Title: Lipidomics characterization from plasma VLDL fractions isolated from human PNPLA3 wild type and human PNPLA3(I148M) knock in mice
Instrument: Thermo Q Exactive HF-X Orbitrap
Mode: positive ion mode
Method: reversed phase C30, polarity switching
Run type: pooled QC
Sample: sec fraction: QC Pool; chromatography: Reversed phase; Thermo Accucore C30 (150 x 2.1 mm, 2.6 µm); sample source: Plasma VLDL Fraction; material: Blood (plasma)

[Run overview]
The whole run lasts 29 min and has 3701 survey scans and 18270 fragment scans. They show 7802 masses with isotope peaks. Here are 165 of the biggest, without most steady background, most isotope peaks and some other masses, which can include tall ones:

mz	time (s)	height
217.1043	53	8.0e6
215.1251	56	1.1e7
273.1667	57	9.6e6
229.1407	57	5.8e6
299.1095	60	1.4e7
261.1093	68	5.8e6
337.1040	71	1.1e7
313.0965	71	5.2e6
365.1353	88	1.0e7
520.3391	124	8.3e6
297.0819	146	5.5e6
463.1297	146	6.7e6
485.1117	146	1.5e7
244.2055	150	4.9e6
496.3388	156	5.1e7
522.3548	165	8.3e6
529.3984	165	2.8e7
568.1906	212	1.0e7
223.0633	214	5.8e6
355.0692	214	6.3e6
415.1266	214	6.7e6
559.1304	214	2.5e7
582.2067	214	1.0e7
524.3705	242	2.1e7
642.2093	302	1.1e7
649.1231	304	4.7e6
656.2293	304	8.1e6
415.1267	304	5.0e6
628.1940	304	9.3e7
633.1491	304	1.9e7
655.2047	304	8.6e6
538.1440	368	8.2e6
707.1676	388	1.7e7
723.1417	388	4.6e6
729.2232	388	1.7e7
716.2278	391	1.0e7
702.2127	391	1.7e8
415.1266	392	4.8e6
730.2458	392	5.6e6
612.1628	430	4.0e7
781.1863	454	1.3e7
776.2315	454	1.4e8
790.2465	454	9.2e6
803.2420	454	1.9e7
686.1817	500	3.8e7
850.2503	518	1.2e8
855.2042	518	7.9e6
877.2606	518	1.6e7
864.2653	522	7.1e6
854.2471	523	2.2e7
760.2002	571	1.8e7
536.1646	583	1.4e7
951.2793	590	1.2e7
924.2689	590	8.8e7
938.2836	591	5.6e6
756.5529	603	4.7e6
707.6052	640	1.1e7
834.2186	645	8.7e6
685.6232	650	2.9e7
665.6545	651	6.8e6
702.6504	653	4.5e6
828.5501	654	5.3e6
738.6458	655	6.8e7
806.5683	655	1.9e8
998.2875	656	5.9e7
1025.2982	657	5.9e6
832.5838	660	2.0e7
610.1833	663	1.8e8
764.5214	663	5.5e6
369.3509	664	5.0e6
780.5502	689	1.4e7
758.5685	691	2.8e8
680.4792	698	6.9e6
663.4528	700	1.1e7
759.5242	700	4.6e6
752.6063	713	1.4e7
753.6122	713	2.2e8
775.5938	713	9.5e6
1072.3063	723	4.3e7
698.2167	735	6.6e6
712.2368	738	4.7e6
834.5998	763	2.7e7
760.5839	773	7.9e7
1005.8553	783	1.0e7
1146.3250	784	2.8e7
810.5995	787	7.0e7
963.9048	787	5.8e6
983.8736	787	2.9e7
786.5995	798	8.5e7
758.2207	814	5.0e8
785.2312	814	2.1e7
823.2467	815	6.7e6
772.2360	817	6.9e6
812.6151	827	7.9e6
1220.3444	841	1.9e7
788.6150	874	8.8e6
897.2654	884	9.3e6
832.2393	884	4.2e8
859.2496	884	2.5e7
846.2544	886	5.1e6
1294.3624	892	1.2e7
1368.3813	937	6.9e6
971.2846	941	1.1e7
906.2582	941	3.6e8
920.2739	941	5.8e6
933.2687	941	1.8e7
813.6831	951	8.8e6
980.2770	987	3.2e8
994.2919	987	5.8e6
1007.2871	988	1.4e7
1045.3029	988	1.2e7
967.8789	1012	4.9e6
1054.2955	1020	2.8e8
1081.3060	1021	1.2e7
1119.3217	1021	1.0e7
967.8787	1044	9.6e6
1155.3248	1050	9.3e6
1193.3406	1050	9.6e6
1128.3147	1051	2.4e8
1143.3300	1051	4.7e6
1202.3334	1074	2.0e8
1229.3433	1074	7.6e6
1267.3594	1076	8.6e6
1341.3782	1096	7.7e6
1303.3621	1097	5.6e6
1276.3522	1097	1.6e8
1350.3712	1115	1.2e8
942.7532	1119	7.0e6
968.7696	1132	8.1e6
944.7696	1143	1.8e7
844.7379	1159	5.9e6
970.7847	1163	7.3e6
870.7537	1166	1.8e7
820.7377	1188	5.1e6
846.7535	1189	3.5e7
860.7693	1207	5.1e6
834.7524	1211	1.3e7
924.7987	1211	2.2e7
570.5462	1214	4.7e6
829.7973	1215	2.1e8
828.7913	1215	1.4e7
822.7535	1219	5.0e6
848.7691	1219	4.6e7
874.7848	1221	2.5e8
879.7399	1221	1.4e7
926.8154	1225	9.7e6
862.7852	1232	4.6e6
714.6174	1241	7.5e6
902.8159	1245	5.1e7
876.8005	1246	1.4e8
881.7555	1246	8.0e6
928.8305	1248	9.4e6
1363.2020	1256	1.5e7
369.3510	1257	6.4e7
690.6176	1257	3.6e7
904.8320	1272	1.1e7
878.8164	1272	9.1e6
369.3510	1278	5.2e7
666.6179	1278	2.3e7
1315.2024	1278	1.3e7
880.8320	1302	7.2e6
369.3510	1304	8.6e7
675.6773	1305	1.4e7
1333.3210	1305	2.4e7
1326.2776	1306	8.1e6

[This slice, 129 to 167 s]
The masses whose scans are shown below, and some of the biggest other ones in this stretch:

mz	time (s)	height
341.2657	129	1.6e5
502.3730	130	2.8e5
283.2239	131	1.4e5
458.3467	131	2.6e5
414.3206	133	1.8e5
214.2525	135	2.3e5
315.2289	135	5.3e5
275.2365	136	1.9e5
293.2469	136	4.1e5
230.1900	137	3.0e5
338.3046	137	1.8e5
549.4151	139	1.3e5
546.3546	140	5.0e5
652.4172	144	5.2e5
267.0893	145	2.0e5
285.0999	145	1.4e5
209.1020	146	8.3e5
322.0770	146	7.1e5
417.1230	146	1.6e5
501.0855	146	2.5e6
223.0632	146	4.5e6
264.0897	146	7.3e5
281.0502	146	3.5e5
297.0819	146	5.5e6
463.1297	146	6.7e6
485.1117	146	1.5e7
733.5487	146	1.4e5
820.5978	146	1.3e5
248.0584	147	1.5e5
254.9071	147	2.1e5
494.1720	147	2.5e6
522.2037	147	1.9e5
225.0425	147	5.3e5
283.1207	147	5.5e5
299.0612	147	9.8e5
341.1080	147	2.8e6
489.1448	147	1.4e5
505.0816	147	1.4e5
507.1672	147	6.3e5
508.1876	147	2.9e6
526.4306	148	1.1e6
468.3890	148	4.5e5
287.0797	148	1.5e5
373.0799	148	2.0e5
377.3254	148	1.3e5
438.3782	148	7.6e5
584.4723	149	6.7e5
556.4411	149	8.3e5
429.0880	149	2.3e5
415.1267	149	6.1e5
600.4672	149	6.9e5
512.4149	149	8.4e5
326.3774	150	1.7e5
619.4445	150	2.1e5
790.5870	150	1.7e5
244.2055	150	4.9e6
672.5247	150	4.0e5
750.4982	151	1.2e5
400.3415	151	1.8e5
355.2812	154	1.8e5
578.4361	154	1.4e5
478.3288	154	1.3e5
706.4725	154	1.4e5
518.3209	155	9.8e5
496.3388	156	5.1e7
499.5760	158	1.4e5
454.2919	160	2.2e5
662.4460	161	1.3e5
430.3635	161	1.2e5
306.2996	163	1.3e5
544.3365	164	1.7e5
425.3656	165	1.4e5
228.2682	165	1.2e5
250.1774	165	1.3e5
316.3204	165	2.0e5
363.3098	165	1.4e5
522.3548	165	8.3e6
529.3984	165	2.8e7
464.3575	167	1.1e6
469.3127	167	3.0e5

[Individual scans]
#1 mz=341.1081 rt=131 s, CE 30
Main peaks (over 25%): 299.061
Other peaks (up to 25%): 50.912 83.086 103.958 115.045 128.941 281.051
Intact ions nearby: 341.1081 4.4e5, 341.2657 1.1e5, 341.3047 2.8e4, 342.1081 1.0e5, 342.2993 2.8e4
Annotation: Precursor loses C3H6 to 299.061. Fragments with one fitting formula: 83.086 C6H11+. Formula: undetermined. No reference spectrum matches.

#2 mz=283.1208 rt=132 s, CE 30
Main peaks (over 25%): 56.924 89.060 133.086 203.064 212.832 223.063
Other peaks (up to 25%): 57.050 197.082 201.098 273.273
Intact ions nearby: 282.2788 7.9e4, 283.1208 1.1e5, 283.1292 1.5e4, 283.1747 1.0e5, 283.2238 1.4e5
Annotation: Reads as siloxane background ion. A better scan would help confirm this. Confidence 0.93. The spectrum may be mixed.

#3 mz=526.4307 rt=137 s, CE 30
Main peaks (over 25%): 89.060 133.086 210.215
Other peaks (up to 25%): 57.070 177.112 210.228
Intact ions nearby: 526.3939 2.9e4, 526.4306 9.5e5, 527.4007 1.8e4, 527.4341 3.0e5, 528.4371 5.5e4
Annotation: C27H60NO8+; most likely C27H56O8 as [M+NH4]+. No structure assigned. Confidence 0.91. Likely class: Organooxygen compounds.
Peak assignments:
- 57.070 C4H9+
Possible structures for C27H56O8 [M+NH4]+ (probability):
- CCCCCCCCCCCCCOCCOCCOCCOCCOCCOCCOCCO (0.19)
- CCCCCCCCCCCC(C)OCCOCCOCCOCCOCCOCCOCCO (in silico) (0.10)
- something else (0.71)

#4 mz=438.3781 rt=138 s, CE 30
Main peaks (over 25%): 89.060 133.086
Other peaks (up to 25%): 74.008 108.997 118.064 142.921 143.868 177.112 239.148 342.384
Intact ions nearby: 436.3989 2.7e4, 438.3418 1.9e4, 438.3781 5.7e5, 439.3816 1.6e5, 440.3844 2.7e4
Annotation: C23H52NO6+; most likely C23H48O6 as [M+NH4]+. No structure assigned. Confidence 0.87.
Possible structures for C23H48O6 [M+NH4]+ (probability):
- 2-[2-[2-[2-(2-tridecoxyethoxy)ethoxy]ethoxy]ethoxy]ethanol, CCCCCCCCCCCCCOCCOCCOCCOCCOCCO (0.13)
- CCCCCCCCCCCC(C)OCCOCCOCCOCCOCCO (in silico) (0.08)
- CCCCCCCC(CCCCC)OCCOCCOCCOCCOCCO (0.03)
- something else (0.76)

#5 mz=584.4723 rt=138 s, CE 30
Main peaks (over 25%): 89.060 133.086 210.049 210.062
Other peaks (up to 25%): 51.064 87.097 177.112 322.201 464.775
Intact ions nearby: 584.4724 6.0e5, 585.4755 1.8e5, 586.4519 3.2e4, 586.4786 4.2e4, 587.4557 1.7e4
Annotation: Ion formula C30H66NO9+; adduct and structure open. Confidence 0.97. Likely class: Organooxygen compounds.
Peak assignments:
- 210.062 C6H12NO7+
- 177.112 C8H17O4+
- 133.086 C6H13O3+
- 89.060 C4H9O2+

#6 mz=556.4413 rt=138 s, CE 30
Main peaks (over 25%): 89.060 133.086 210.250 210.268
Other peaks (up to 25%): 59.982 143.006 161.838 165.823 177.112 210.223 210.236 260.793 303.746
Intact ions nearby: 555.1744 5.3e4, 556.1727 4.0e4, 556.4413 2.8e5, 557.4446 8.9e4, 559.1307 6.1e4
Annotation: C28H62NO9+; most likely C28H58O9 as [M+NH4]+. No structure assigned.

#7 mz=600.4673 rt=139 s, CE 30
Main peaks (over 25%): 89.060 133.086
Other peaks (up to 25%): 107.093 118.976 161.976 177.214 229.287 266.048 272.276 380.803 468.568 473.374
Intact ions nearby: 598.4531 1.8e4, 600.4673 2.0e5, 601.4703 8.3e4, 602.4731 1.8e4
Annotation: [M+NH4]+ of C30H62O10: Polidocanol, CCCCCCCCCCCCOCCOCCOCCOCCOCCOCCOCCOCCOCCO, or an isomer much like it. Confidence 1.00.
Peak assignments:
- 133.086 C6H13O3+
- 89.060 C4H9O2+
Possible structures for C30H62O10 [M+NH4]+ (probability):
- Polidocanol, CCCCCCCCCCCCOCCOCCOCCOCCOCCOCCOCCOCCOCCO (0.44)
- CCCCCCOCCOCCOCCOCCOCCOCCOCCOCCOCCOCCCCCC (0.08)
- CCCCCCCOCCOCCOCCOCCOCCOCCOCCOCCOCCOCCCCC (0.07)
- CCCCCCCCOCCOCCOCCOCCOCCOCCOCCOCCOCCOCCCC (0.04)
- something else (0.37)

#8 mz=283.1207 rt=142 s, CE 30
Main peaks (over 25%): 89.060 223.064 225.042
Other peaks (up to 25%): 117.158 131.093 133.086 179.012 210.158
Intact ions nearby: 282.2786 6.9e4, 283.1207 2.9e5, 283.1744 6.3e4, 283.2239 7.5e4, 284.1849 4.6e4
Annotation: Reads as siloxane background ion. Confidence 0.95.

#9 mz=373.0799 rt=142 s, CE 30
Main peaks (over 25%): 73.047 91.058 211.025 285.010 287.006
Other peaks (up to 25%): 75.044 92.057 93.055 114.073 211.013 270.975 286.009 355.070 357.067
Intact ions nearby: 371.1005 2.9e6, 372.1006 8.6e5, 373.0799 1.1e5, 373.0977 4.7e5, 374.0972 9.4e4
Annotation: Reads as siloxane background ion. Confidence 0.95. The spectrum may be mixed.

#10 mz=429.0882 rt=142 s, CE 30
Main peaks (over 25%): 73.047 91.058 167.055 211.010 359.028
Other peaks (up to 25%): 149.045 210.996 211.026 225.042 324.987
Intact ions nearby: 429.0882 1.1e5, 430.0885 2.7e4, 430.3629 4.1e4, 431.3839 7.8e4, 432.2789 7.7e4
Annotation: Reads as siloxane background ion. Confidence 0.95.

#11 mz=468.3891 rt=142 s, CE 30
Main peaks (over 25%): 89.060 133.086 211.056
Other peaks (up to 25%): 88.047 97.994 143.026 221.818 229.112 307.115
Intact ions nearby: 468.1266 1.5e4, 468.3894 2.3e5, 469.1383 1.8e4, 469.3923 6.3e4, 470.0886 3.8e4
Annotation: Best ion formula, uncertain: C24H54NO7+. A better scan would help confirm this.

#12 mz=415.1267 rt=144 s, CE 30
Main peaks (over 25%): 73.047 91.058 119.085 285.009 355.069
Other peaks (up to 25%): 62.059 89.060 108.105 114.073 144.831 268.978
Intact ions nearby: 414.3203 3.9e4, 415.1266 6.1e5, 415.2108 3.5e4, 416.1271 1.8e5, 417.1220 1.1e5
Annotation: Reads as siloxane background ion. Confidence 0.95.

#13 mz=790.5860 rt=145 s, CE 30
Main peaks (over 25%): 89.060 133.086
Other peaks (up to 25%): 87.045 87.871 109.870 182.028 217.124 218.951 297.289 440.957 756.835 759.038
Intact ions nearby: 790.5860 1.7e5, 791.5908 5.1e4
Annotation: Fragments with one fitting formula: 133.086 C6H13O3+, 89.060 C4H9O2+, 87.045 C4H7O2+. Often a marker: 133.086 (polyethylene glycol unit), 89.060 (polyethylene glycol unit); isomers are possible. Formula: undetermined. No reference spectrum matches.

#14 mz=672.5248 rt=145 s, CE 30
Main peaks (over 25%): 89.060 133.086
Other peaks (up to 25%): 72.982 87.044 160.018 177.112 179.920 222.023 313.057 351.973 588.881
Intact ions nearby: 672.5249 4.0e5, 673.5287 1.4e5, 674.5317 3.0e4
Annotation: C34H74NO11+; most likely C34H70O11 as [M+NH4]+. No structure assigned. Confidence 0.89.
Peak assignments:
- 177.112 C8H17O4+
- 133.086 C6H13O3+
- 89.060 C4H9O2+
- 87.044 C4H7O2+
Possible structures for C34H70O11 [M+NH4]+ (probability):
- CCCCCCCCCCCCCCOCCOCCOCCOCCOCCOCCOCCOCCOCCOCCO (0.28)
- CCCCCCCCCCCCC(C)OCCOCCOCCOCCOCCOCCOCCOCCOCCOCCO (in silico) (0.05)
- something else (0.67)

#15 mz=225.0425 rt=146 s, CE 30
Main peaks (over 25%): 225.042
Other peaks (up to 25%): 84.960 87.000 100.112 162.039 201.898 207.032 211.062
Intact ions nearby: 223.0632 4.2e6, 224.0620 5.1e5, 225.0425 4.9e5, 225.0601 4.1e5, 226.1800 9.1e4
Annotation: Formula: undetermined. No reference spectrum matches. The spectrum may be mixed.

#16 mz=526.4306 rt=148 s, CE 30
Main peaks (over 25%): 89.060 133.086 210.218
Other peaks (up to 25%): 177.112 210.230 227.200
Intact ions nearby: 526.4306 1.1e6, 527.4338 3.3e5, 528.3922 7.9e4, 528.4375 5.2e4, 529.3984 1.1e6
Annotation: C27H60NO8+; most likely C27H56O8 as [M+NH4]+. No structure assigned. Confidence 0.91.
Peak assignments:
- 227.200 C14H27O2+
Possible structures for C27H56O8 [M+NH4]+ (probability):
- CCCCCCCCCCCCCOCCOCCOCCOCCOCCOCCOCCO (0.19)
- CCCCCCCCCCCC(C)OCCOCCOCCOCCOCCOCCOCCO (in silico) (0.10)
- something else (0.71)

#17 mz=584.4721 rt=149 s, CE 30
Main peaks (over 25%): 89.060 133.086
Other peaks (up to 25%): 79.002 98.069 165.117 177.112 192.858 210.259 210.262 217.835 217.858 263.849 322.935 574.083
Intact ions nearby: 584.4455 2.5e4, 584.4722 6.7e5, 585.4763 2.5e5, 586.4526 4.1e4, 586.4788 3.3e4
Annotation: [M+NH4]+ of C30H62O9; a weak lead is CCCCCCCCCCCCCCOCCOCCOCCOCCOCCOCCOCCOCCO or something close to it. Confidence 0.52. Likely class: Organooxygen compounds.
Peak assignments:
- 177.112 C8H17O4+
- 133.086 C6H13O3+
- 89.060 C4H9O2+
Possible structures for C30H62O9 [M+NH4]+ (probability):
- CCCCCCCCCCCCCCOCCOCCOCCOCCOCCOCCOCCOCCO (0.35)
- something else (0.65)

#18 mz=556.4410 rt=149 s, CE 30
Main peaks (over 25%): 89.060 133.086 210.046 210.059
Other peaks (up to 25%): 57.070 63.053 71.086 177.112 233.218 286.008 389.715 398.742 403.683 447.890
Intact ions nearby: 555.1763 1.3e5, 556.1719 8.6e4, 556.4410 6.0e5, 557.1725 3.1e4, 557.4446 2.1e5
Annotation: [M+NH4]+ of C28H58O9; probably Octaethylene glycol monododecyl ether, CCCCCCCCCCCCOCCOCCOCCOCCOCCOCCOCCOCCO or a near isomer. Confidence 0.74.
Peak assignments:
- 177.112 C8H17O4+
- 133.086 C6H13O3+
- 89.060 C4H9O2+
- 71.086 C5H11+
- 57.070 C4H9+

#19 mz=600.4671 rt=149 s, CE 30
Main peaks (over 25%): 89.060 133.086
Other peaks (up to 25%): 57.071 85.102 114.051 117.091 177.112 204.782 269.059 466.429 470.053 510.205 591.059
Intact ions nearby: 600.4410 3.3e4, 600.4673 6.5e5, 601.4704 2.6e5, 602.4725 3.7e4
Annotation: Tentative: Polidocanol (C30H62O10, [M+NH4]+), CCCCCCCCCCCCOCCOCCOCCOCCOCCOCCOCCOCCOCCO, or a close isomer. Chain isomers are possible.
Peak assignments:
- 177.112 C8H17O4+
- 133.086 C6H13O3+
- 117.091 C6H13O2+
- 89.060 C4H9O2+
- 85.102 C6H13+
- 57.071 C4H9+

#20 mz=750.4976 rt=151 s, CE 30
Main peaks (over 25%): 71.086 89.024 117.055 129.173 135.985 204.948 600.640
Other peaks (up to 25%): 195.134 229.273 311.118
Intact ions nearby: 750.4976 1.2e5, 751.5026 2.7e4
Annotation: Fragments with one fitting formula: 117.055 C5H9O3+, 89.024 C3H5O3+, 71.086 C5H11+. Formula: undetermined. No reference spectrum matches.

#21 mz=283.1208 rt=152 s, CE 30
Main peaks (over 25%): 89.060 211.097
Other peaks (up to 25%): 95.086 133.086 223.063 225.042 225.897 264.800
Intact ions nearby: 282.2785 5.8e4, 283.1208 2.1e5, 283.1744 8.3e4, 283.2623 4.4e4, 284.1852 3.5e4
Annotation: Reads as siloxane background ion. A better scan would help confirm this. Confidence 0.93. The spectrum may be mixed.

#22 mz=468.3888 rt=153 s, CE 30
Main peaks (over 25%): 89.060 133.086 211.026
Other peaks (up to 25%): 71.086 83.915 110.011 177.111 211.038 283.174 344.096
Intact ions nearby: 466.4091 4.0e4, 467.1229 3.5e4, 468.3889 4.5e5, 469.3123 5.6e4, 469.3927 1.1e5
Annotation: C24H54NO7+; most likely C24H50O7 as [M+NH4]+. No structure assigned. Confidence 0.73.
Peak assignments:
- 71.086 C5H11+
Possible structures for C24H50O7 [M+NH4]+ (probability):
- Hexaethylene glycol monododecyl ether, CCCCCCCCCCCCOCCOCCOCCOCCOCCOCCO (0.30)
- something else (0.70)

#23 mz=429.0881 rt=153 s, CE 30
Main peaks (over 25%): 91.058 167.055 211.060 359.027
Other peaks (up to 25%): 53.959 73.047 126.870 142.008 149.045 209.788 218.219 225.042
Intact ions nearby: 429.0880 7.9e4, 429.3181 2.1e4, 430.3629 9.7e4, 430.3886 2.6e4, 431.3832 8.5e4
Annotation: Reads as siloxane background ion. A better scan would help confirm this. Confidence 0.93.

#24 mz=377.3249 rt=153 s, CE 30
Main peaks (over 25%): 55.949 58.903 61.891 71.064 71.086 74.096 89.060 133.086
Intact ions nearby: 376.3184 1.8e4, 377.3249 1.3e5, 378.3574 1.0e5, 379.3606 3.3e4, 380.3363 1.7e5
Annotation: Best ion formula, uncertain: C21H45O5+. Another ion of the same compound would help confirm this. Confidence 0.63.
Peak assignments:
- 71.086 C5H11+

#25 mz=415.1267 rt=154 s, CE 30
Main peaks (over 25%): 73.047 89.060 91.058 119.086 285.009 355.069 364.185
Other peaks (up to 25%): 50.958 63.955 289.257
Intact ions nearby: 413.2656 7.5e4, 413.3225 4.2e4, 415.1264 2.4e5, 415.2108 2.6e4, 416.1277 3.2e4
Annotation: Reads as siloxane background ion. Confidence 0.95.

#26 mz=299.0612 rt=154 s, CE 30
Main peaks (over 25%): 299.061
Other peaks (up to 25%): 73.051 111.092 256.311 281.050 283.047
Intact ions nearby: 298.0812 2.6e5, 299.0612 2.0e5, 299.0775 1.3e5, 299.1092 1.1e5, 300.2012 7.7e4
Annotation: Precursor loses H2O to 281.050. Formula: undetermined. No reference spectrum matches. The spectrum may be mixed.

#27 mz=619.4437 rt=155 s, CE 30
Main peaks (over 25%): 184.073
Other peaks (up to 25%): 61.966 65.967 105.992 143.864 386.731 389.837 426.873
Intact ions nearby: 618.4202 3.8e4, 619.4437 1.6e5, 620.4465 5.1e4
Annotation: Tentatively the lipid PC O-24:3 (C32H60NO7P, [M+NH4]+). Confidence 0.69.
Peak assignments:
- 184.073 C5H15NO4P+

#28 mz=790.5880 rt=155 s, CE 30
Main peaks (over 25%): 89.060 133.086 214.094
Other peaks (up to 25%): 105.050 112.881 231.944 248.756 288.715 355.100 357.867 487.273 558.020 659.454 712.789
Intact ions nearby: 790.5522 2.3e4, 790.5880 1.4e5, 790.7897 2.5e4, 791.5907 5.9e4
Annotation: Fragments with one fitting formula: 133.086 C6H13O3+, 89.060 C4H9O2+. Often a marker: 133.086 (polyethylene glycol unit), 89.060 (polyethylene glycol unit); isomers are possible. Formula: undetermined. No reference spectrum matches.

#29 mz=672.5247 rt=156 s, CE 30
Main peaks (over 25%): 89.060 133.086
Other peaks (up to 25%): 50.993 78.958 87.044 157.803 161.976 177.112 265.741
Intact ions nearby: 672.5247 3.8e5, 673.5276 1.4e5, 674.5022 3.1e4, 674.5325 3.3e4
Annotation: C34H74NO11+; most likely C34H70O11 as [M+NH4]+. No structure assigned. Confidence 0.89.
Peak assignments:
- 177.112 C8H17O4+
- 133.086 C6H13O3+
- 89.060 C4H9O2+
- 87.044 C4H7O2+
Possible structures for C34H70O11 [M+NH4]+ (probability):
- CCCCCCCCCCCCCCOCCOCCOCCOCCOCCOCCOCCOCCOCCOCCO (0.28)
- CCCCCCCCCCCCC(C)OCCOCCOCCOCCOCCOCCOCCOCCOCCOCCO (in silico) (0.05)
- something else (0.67)

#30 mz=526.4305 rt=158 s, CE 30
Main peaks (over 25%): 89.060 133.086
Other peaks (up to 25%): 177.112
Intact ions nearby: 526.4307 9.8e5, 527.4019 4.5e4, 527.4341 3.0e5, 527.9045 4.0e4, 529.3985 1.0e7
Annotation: C27H60NO8+; most likely C27H56O8 as [M+NH4]+. No structure assigned. Confidence 0.95.
Possible structures for C27H56O8 [M+NH4]+ (probability):
- CCCCCCCCCCCCCOCCOCCOCCOCCOCCOCCOCCO (0.19)
- CCCCCCCCCCCC(C)OCCOCCOCCOCCOCCOCCOCCO (in silico) (0.10)
- something else (0.71)

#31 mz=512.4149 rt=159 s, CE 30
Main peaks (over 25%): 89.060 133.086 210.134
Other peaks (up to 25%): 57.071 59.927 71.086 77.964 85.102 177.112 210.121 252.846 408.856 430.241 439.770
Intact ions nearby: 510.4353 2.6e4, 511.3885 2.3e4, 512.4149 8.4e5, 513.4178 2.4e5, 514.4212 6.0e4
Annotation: Ion formula C26H58NO8+; adduct and structure open. Confidence 1.00.
Peak assignments:
- 210.134 C8H20NO5+
- 177.112 C8H17O4+
- 133.086 C6H13O3+
- 89.060 C4H9O2+
- 85.102 C6H13+
- 71.086 C5H11+
- 57.071 C4H9+

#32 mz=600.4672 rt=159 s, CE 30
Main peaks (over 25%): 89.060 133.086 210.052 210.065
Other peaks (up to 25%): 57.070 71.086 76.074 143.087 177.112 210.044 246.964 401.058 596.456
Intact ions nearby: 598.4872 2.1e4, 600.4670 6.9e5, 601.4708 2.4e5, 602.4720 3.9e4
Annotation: [M+NH4]+ of C30H62O10: Polidocanol, CCCCCCCCCCCCOCCOCCOCCOCCOCCOCCOCCOCCOCCO, or an isomer much like it. Confidence 0.91.
Peak assignments:
- 177.112 C8H17O4+
- 133.086 C6H13O3+
- 89.060 C4H9O2+
- 71.086 C5H11+
- 57.070 C4H9+
Possible structures for C30H62O10 [M+NH4]+ (probability):
- Polidocanol, CCCCCCCCCCCCOCCOCCOCCOCCOCCOCCOCCOCCOCCO (0.37)
- something else (0.63)

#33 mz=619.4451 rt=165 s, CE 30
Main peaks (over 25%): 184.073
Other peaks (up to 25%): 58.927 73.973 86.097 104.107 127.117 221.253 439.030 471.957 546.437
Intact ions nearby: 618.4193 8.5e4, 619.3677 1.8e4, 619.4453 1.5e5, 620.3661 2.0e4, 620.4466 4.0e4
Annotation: Fragments with one fitting formula: 104.107 C5H14NO+, 86.097 C5H12N+. Formula: undetermined. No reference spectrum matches.

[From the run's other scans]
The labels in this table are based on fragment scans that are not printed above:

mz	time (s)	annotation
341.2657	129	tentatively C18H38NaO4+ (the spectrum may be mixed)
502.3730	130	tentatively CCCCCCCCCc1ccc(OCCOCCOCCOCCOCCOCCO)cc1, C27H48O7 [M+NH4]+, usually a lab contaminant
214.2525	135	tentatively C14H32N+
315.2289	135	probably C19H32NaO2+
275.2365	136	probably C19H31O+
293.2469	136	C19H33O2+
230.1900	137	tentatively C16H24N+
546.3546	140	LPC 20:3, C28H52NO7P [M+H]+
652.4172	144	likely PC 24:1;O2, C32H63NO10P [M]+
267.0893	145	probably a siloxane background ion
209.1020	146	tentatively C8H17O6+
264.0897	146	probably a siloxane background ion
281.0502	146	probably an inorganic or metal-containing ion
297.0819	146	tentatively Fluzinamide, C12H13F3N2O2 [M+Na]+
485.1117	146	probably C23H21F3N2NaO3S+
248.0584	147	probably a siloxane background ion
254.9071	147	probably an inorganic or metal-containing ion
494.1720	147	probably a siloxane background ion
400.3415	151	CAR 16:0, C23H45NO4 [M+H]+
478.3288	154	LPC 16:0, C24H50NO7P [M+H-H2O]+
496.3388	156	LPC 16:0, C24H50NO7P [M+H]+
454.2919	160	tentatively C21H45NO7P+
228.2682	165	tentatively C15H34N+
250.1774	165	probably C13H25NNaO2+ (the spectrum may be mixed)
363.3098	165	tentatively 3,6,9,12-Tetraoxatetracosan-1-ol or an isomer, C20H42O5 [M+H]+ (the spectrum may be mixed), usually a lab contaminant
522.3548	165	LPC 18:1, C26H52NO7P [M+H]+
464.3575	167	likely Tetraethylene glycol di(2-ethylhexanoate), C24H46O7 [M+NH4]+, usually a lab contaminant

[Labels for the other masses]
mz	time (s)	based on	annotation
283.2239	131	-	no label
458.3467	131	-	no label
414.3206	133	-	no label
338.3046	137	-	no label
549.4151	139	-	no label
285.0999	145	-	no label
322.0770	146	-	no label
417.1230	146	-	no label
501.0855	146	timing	probably [M+K]+ of the molecule that gives 485.1117 (C23H21F3N2O3S)
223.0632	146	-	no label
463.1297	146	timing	probably [M+H]+ of the molecule that gives 485.1117 (C23H21F3N2O3S)
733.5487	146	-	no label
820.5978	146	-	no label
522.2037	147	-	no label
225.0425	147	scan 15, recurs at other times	no label (perhaps background, or a peak's tail)
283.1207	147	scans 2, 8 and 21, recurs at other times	probably a siloxane background ion (perhaps background, or a peak's tail)
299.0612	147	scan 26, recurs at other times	no label (perhaps background, or a peak's tail)
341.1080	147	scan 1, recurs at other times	no label (perhaps background, or a peak's tail)
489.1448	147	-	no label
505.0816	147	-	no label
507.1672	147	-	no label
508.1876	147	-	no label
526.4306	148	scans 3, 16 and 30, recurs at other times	probably C27H56O8 [M+NH4]+ (perhaps background, or a peak's tail)
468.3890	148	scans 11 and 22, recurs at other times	probably C24H50O7 [M+NH4]+ (perhaps background, or a peak's tail)
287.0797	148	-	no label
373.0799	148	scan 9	probably a siloxane background ion
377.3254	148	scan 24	tentatively C21H45O5+
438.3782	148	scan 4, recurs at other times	probably C23H48O6 [M+NH4]+ (perhaps background, or a peak's tail)
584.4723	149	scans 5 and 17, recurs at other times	tentatively CCCCCCCCCCCCCCOCCOCCOCCOCCOCCOCCOCCOCCO or an isomer, C30H62O9 [M+NH4]+, usually a lab contaminant (perhaps background, or a peak's tail)
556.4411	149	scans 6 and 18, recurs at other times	likely Octaethylene glycol monododecyl ether or an isomer, C28H58O9 [M+NH4]+, usually a lab contaminant (perhaps background, or a peak's tail)
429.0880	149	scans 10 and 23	probably a siloxane background ion
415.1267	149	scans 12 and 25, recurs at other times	probably a siloxane background ion (perhaps background, or a peak's tail)
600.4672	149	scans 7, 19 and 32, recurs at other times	Polidocanol or an isomer, C30H62O10 [M+NH4]+, usually a lab contaminant (perhaps background, or a peak's tail)
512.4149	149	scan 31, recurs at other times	C26H58NO8+ (perhaps background, or a peak's tail)
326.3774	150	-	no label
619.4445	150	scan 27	tentatively PC O-24:3, C32H60NO7P [M+NH4]+
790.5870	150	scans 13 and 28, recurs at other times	no label (perhaps background, or a peak's tail)
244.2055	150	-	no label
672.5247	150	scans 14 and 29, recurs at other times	probably C34H70O11 [M+NH4]+ (perhaps background, or a peak's tail)
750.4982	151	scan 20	no label
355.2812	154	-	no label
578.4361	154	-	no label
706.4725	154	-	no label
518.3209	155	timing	probably [M+Na]+ of the molecule that gives 496.3388 (LPC 16:0)
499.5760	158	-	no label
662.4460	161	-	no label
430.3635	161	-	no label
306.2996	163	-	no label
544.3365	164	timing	probably [M+Na]+ of the molecule that gives 522.3548 (LPC 18:1)
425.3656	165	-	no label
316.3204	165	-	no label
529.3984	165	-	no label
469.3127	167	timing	probably [M+Na]+ of the molecule that gives 464.3575 (likely Tetraethylene glycol di(2-ethylhexanoate)), usually a lab contaminant

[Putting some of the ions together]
- At 146 s, 3 masses probably come from one molecule, C23H21F3N2O3S: 485.1117 [M+Na]+, 463.1297 [M+H]+ and 501.0855 [M+K]+.
- At 156 s, 2 masses probably come from one molecule, LPC 16:0 (C24H50NO7P): 496.3388 [M+H]+ and 518.3209 [M+Na]+.
- At 165 s, 2 masses probably come from one molecule, LPC 18:1 (C26H52NO7P): 522.3548 [M+H]+ and 544.3365 [M+Na]+.
- At 167 s, 2 masses probably come from one molecule, likely Tetraethylene glycol di(2-ethylhexanoate) (C24H46O7), usually a lab contaminant: 464.3575 [M+NH4]+ and 469.3127 [M+Na]+.